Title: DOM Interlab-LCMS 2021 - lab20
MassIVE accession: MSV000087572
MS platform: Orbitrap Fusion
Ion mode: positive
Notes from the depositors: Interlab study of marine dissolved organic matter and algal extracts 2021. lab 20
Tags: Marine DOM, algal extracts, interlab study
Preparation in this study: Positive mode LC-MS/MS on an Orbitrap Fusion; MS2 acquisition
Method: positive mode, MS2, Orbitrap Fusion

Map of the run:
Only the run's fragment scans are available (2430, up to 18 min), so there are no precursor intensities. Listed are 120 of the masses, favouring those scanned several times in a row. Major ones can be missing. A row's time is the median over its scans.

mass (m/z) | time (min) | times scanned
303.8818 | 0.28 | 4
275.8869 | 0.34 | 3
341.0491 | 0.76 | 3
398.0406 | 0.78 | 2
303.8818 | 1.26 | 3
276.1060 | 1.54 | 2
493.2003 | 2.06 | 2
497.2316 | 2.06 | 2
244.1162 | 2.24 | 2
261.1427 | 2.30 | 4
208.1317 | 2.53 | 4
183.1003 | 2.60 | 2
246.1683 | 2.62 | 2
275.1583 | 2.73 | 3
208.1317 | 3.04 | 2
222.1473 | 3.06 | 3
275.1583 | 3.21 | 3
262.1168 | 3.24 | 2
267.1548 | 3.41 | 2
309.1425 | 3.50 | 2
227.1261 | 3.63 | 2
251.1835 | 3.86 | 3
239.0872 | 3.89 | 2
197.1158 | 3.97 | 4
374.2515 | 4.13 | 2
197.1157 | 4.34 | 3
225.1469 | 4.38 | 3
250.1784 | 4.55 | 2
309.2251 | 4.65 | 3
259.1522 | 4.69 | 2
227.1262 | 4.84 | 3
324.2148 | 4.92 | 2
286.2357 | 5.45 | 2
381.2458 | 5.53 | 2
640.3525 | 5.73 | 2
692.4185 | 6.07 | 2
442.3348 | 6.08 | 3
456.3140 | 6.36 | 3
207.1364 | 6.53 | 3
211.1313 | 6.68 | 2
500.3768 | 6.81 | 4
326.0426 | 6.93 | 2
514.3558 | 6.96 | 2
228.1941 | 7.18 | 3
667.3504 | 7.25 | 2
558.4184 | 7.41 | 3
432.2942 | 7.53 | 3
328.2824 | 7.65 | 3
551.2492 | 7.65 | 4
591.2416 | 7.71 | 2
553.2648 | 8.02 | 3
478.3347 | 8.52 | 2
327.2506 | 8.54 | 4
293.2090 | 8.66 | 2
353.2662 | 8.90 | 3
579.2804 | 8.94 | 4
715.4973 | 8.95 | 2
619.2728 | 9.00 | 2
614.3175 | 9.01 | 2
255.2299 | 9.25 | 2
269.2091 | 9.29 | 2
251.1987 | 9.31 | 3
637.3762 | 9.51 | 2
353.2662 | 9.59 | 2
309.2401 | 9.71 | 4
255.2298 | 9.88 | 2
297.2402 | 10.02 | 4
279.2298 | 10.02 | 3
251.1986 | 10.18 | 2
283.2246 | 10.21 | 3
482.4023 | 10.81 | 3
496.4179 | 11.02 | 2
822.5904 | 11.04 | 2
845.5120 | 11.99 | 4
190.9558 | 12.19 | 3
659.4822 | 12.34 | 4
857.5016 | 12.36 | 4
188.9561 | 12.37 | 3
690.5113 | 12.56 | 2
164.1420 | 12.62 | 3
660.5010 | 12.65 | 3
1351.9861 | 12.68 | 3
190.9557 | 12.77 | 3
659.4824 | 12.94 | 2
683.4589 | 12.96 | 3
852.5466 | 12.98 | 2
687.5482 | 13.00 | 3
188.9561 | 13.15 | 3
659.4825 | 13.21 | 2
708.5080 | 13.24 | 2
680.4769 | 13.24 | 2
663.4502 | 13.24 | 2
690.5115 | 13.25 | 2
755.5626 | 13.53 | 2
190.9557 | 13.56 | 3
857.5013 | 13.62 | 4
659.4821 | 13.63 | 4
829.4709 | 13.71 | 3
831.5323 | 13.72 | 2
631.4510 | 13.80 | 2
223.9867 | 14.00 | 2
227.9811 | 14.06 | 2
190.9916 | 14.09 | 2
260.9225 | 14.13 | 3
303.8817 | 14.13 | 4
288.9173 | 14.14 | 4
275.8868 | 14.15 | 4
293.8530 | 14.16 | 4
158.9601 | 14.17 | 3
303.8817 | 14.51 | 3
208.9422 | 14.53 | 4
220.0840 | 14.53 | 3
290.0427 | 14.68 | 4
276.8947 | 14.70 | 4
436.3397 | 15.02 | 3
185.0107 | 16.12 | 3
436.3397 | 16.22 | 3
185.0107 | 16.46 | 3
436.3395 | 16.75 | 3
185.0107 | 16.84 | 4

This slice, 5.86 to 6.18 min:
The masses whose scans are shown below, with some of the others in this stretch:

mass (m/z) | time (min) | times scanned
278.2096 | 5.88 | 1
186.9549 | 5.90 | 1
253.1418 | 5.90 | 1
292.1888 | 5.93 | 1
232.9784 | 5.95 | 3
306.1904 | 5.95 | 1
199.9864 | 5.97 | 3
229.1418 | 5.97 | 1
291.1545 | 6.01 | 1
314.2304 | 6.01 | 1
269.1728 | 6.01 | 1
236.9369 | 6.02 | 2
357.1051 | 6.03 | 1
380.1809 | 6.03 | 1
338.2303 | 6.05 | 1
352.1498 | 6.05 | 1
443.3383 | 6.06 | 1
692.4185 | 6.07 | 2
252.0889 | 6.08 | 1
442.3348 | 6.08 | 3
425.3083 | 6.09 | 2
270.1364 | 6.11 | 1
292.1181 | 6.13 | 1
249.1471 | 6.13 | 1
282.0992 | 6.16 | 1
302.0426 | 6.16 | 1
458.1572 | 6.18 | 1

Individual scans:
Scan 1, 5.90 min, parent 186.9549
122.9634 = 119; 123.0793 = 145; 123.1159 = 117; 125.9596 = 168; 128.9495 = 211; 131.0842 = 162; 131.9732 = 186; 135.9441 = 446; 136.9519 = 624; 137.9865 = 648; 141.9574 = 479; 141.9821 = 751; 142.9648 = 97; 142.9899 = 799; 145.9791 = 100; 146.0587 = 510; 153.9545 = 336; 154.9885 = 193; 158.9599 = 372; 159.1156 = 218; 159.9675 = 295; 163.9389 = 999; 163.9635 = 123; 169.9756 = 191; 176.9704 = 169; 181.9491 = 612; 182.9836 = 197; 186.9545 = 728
Reads as inorganic or metal-containing ion.

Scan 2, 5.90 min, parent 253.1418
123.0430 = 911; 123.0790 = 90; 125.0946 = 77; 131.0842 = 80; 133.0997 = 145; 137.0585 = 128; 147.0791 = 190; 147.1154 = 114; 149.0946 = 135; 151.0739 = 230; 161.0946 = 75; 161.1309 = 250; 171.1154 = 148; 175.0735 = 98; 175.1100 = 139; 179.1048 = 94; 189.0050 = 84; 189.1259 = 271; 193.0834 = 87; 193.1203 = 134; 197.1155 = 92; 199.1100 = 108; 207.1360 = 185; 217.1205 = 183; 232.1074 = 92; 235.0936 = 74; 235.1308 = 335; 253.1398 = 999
Likely formula C14H20O4 ([M+H]+, ion C14H21O4+).
Peak assignments: 253.1398 C14H21O4+ precursor; 235.1308 C14H19O3+ (H2O lost); 217.1205 C14H17O2+ (2 H2O lost); 207.1360 C13H19O2+ (CH2O2 lost); 199.1100 C14H15O+ (3 H2O lost); 197.1155 C11H17O3+ (C3H4O lost); 193.1203 C12H17O2+ (C2H4O2 lost); 193.0834 C11H13O3+ (C3H8O lost); 189.1259 C13H17O+ (CH2O2 + H2O lost); 179.1048 C11H15O2+ (C3H6O2 lost); 175.1100 C12H15O+ (C2H6O3 lost); 175.0735 C11H11O2+; 171.1154 C13H15+; 161.1309 C12H17+ (C2H4O4 lost); 161.0946 C11H13O+ (C3H8O3 lost); 151.0739 C9H11O2+; 149.0946 C10H13O+; 147.1154 C11H15+; 147.0791 C10H11O+; 137.0585 C8H9O2+; 133.0997 C10H13+; 131.0842 C10H11+; 125.0946 C8H13O+; 123.0790 C8H11O+; 123.0430 C7H7O2+

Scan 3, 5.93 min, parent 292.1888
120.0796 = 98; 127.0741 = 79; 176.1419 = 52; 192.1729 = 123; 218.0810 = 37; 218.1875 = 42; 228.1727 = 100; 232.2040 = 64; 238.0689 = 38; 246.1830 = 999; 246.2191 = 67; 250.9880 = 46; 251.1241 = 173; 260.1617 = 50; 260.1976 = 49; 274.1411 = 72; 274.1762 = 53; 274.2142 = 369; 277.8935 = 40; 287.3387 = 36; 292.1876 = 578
Likely formula C17H25NO3 ([M+H]+, ion C17H26NO3+).
Peak assignments: 292.1876 C17H26NO3+ precursor; 260.1617 C16H22NO2+ (CH4O lost); 246.1830 C16H24NO+ (CH2O2 lost); 228.1727 C16H22N+ (CH2O2 + H2O lost); 218.1875 C15H24N+ (C2H2O3 lost); 192.1729 C13H22N+; 176.1419 C12H18N+; 127.0741 C7H11O2+; 120.0796 C8H10N+

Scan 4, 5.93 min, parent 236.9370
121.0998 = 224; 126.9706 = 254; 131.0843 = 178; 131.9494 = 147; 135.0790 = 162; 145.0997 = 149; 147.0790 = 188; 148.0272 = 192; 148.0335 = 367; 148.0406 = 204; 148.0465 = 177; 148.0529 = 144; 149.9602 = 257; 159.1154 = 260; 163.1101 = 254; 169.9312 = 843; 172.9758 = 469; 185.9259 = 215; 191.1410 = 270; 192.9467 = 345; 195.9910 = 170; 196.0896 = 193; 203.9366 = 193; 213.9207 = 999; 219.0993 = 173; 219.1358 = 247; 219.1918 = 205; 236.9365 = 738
Reads as inorganic or metal-containing ion. This scan alone may not settle the call.

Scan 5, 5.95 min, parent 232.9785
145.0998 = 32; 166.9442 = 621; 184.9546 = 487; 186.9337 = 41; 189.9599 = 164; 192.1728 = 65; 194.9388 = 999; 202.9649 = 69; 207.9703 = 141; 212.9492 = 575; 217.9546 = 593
Reads as inorganic or metal-containing ion.

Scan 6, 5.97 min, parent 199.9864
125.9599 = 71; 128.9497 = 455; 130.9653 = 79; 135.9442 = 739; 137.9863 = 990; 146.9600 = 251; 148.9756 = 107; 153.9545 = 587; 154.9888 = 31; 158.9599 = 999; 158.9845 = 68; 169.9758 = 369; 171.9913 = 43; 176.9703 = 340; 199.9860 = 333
Reads as inorganic or metal-containing ion.

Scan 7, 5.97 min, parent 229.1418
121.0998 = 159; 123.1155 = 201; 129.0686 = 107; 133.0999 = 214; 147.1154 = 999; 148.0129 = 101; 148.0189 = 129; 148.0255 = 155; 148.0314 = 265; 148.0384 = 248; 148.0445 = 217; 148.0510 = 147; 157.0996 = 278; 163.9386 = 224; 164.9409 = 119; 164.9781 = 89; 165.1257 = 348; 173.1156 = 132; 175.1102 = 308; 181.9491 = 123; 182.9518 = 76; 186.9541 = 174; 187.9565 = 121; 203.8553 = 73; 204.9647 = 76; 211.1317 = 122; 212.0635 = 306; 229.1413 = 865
Composition C12H21O4+; not identified further.
Candidates for C12H20O4 [M+H]+, with the chance of each: 0.13 12-hydroxy-9,10-dihydrojasmonic acid, O=C(O)CC1CCC(=O)C1CCCCCO; 0.05 11-hydroxy-9,10-dihydrojasmonic acid, CC(O)CCCC1C(=O)CCC1CC(=O)O; 0.82 not listed
Peak assignments: 229.1413 C12H21O4+ precursor; 211.1317 C12H19O3+ (H2O lost); 175.1102 C12H15O+ (3 H2O lost); 173.1156 C9H17O3+ (C3H4O lost); 165.1257 C11H17O+ (CH2O2 + H2O lost); 157.0996 C12H13+; 147.1154 C11H15+; 133.0999 C10H13+; 129.0686 C10H9+; 123.1155 C9H15+; 121.0998 C9H13+

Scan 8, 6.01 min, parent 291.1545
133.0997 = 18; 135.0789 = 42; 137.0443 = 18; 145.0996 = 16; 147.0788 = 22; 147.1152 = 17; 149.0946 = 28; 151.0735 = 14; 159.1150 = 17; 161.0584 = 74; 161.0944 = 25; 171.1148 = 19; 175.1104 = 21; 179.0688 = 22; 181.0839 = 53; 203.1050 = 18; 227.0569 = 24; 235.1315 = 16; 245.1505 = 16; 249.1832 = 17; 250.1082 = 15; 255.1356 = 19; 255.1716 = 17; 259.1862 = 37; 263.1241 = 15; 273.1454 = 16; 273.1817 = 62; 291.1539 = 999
Composition C15H24NaO4+; not identified further. Another ion of the same compound would help confirm this.
Peak assignments: 291.1539 C15H24NaO4+ precursor; 235.1315 C14H19O3+; 203.1050 C13H15O2+; 181.0839 C10H13O3+; 179.0688 C10H11O3+; 175.1104 C12H15O+; 171.1148 C13H15+; 161.0944 C11H13O+; 159.1150 C12H15+; 151.0735 C9H11O2+; 149.0946 C10H13O+; 147.1152 C11H15+; 147.0788 C10H11O+; 145.0996 C11H13+; 135.0789 C9H11O+; 133.0997 C10H13+

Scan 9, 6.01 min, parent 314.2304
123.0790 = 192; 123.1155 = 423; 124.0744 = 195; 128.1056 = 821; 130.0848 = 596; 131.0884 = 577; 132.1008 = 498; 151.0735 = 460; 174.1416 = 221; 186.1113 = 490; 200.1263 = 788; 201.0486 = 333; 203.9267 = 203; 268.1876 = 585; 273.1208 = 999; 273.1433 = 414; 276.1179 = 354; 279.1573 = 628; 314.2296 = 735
Precursor loses C2H6O to 268.1876. Small ions: 132.1008 C6H14NO2+, 130.0848 C6H12NO2+, 128.1056 C7H14NO+, 124.0744 C7H10NO+, 123.1155 C9H15+, 123.0790 C8H11O+. Formula: undetermined. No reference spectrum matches.

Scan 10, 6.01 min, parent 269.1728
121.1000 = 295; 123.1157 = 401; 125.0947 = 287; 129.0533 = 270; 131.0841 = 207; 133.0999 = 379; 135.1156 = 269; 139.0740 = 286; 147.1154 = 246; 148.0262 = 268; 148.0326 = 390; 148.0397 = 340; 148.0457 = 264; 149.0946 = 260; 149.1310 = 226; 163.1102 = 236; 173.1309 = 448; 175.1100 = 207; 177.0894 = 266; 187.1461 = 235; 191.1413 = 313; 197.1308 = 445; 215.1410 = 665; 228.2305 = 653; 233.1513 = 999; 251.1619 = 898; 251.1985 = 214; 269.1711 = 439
Composition C15H25O4+; not identified further.
Peak assignments: 269.1711 C15H25O4+ precursor; 251.1619 C15H23O3+ (H2O lost); 233.1513 C15H21O2+ (2 H2O lost); 215.1410 C15H19O+ (3 H2O lost); 197.1308 C15H17+; 191.1413 C13H19O+ (C2H6O3 lost); 187.1461 C14H19+; 175.1100 C12H15O+; 173.1309 C13H17+; 163.1102 C11H15O+; 149.1310 C11H17+; 149.0946 C10H13O+; 147.1154 C11H15+; 139.0740 C8H11O2+; 135.1156 C10H15+; 133.0999 C10H13+; 131.0841 C10H11+; 129.0533 C6H9O3+; 125.0947 C8H13O+; 123.1157 C9H15+; 121.1000 C9H13+

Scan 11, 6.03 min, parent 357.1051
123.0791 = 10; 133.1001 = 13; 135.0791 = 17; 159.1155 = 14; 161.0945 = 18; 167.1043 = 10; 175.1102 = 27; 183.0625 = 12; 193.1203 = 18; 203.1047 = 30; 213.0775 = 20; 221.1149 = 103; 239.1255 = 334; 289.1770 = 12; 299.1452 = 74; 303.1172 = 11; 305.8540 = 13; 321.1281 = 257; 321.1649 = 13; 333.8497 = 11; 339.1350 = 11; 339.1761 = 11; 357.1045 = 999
Precursor loses HCl to 321.1281. Small ions: 135.0791 C9H11O+. Formula: undetermined. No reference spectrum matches.

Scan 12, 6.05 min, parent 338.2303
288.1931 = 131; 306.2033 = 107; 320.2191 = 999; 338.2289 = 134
Likely formula C19H31NO4 ([M+H]+, ion C19H32NO4+).
Candidates for C19H31NO4 [M+H]+, with the chance of each: 0.48 CCCCCC(O)C=Cc1ocnc1CCCCCCC(=O)OC; 0.03 COC1CCC2CC3N(C)CCC4(C(C)C(=O)CCC34O)C2C1O; 0.49 not listed
Peak assignments: 338.2289 C19H32NO4+ precursor; 320.2191 C19H30NO3+ (H2O lost); 306.2033 C18H28NO3+ (CH4O lost); 288.1931 C18H26NO2+

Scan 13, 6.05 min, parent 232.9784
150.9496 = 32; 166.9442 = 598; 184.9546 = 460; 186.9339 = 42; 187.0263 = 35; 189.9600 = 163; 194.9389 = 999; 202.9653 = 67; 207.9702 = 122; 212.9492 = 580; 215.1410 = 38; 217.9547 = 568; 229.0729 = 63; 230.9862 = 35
Reads as inorganic or metal-containing ion.

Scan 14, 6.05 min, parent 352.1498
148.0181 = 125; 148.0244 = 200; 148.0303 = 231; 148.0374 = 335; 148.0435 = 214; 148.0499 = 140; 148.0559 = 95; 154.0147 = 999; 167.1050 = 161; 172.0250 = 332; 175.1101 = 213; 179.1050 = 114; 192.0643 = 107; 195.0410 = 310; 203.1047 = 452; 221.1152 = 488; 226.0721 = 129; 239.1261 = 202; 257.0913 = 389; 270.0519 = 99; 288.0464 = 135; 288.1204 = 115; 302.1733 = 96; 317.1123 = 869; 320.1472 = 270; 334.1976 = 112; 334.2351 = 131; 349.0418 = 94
Precursor loses H2O + NH3 to 317.1123. Formula: undetermined. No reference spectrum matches.

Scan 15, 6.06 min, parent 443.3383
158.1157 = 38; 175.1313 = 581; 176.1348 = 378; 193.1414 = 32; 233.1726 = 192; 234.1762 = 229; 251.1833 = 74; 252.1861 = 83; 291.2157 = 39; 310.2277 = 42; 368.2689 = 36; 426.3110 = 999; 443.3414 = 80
Tentative composition C21H48NO8+. The selected precursor is its M+1 isotope peak.

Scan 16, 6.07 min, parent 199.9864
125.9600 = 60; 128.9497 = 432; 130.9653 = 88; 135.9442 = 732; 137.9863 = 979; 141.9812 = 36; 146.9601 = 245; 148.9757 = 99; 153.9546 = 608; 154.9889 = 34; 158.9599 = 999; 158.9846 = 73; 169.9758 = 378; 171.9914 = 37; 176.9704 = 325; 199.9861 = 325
Reads as inorganic or metal-containing ion.

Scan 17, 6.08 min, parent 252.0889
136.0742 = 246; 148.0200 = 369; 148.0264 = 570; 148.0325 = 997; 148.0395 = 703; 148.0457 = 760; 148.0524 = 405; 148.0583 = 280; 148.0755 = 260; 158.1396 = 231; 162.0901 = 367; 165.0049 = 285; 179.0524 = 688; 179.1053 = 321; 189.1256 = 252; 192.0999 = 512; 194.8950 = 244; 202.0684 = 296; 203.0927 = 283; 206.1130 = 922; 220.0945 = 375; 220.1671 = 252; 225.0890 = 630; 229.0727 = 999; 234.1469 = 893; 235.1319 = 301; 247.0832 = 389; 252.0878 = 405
Small ions: 136.0742 C8H10NO+. Formula: undetermined. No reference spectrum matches.

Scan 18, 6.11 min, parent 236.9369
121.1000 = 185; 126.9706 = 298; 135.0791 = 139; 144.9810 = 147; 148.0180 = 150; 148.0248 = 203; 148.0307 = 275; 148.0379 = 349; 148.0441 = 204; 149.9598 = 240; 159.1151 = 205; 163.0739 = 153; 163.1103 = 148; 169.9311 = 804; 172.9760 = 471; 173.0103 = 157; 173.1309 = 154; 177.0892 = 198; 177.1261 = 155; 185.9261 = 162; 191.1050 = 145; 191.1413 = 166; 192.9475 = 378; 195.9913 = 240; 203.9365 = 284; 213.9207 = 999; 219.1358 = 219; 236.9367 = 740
Reads as inorganic or metal-containing ion.

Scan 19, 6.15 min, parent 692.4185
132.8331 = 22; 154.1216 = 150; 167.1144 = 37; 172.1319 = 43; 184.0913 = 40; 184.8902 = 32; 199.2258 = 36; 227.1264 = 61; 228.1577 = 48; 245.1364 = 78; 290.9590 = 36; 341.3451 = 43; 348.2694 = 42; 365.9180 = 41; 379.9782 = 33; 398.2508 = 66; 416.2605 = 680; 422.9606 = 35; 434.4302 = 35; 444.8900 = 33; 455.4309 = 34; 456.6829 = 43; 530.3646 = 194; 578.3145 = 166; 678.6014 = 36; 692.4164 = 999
Precursor loses C6H10O5 to 530.3646. Small ions: 172.1319 C9H18NO2+, 154.1216 C9H16NO+. Formula: undetermined. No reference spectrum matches.

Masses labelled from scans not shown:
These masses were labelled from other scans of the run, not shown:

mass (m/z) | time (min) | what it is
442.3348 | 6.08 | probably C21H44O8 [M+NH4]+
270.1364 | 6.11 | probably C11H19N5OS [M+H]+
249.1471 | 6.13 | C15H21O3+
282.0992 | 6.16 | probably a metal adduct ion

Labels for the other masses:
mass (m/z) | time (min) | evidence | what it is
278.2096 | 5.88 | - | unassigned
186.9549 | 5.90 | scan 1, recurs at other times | probably an inorganic or metal-containing ion (perhaps background, or a peak's tail)
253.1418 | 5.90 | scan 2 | probably C14H20O4 [M+H]+
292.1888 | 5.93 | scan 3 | probably C17H25NO3 [M+H]+
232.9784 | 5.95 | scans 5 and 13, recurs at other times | probably an inorganic or metal-containing ion (perhaps background, or a peak's tail)
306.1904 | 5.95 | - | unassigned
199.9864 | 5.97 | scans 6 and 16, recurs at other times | probably an inorganic or metal-containing ion (perhaps background, or a peak's tail)
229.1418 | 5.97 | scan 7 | C12H21O4+
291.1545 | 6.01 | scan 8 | probably C15H24NaO4+
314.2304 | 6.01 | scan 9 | unassigned
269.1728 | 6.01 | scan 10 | C15H25O4+
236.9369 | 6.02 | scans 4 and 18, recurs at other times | probably an inorganic or metal-containing ion (perhaps background, or a peak's tail)
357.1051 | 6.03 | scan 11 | unassigned
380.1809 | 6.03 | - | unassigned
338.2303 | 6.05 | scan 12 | probably C19H31NO4 [M+H]+
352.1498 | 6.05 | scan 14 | unassigned
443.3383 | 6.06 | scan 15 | perhaps an isotope peak of C21H48NO8+
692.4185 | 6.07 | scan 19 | unassigned
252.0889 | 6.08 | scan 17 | unassigned
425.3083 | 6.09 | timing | probably [M+H]+ of the molecule that gives 442.3348 (C21H44O8)
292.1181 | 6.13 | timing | probably [M+Na]+ of the molecule that gives 270.1364 (C11H19N5OS)
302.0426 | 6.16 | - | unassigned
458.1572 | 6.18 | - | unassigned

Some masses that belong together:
- At 6.08 min, 2 masses probably come from one molecule, C21H44O8: 442.3348 [M+NH4]+ and 425.3083 [M+H]+.
- At 6.11 min, 2 masses probably come from one molecule, C11H19N5OS: 270.1364 [M+H]+ and 292.1181 [M+Na]+.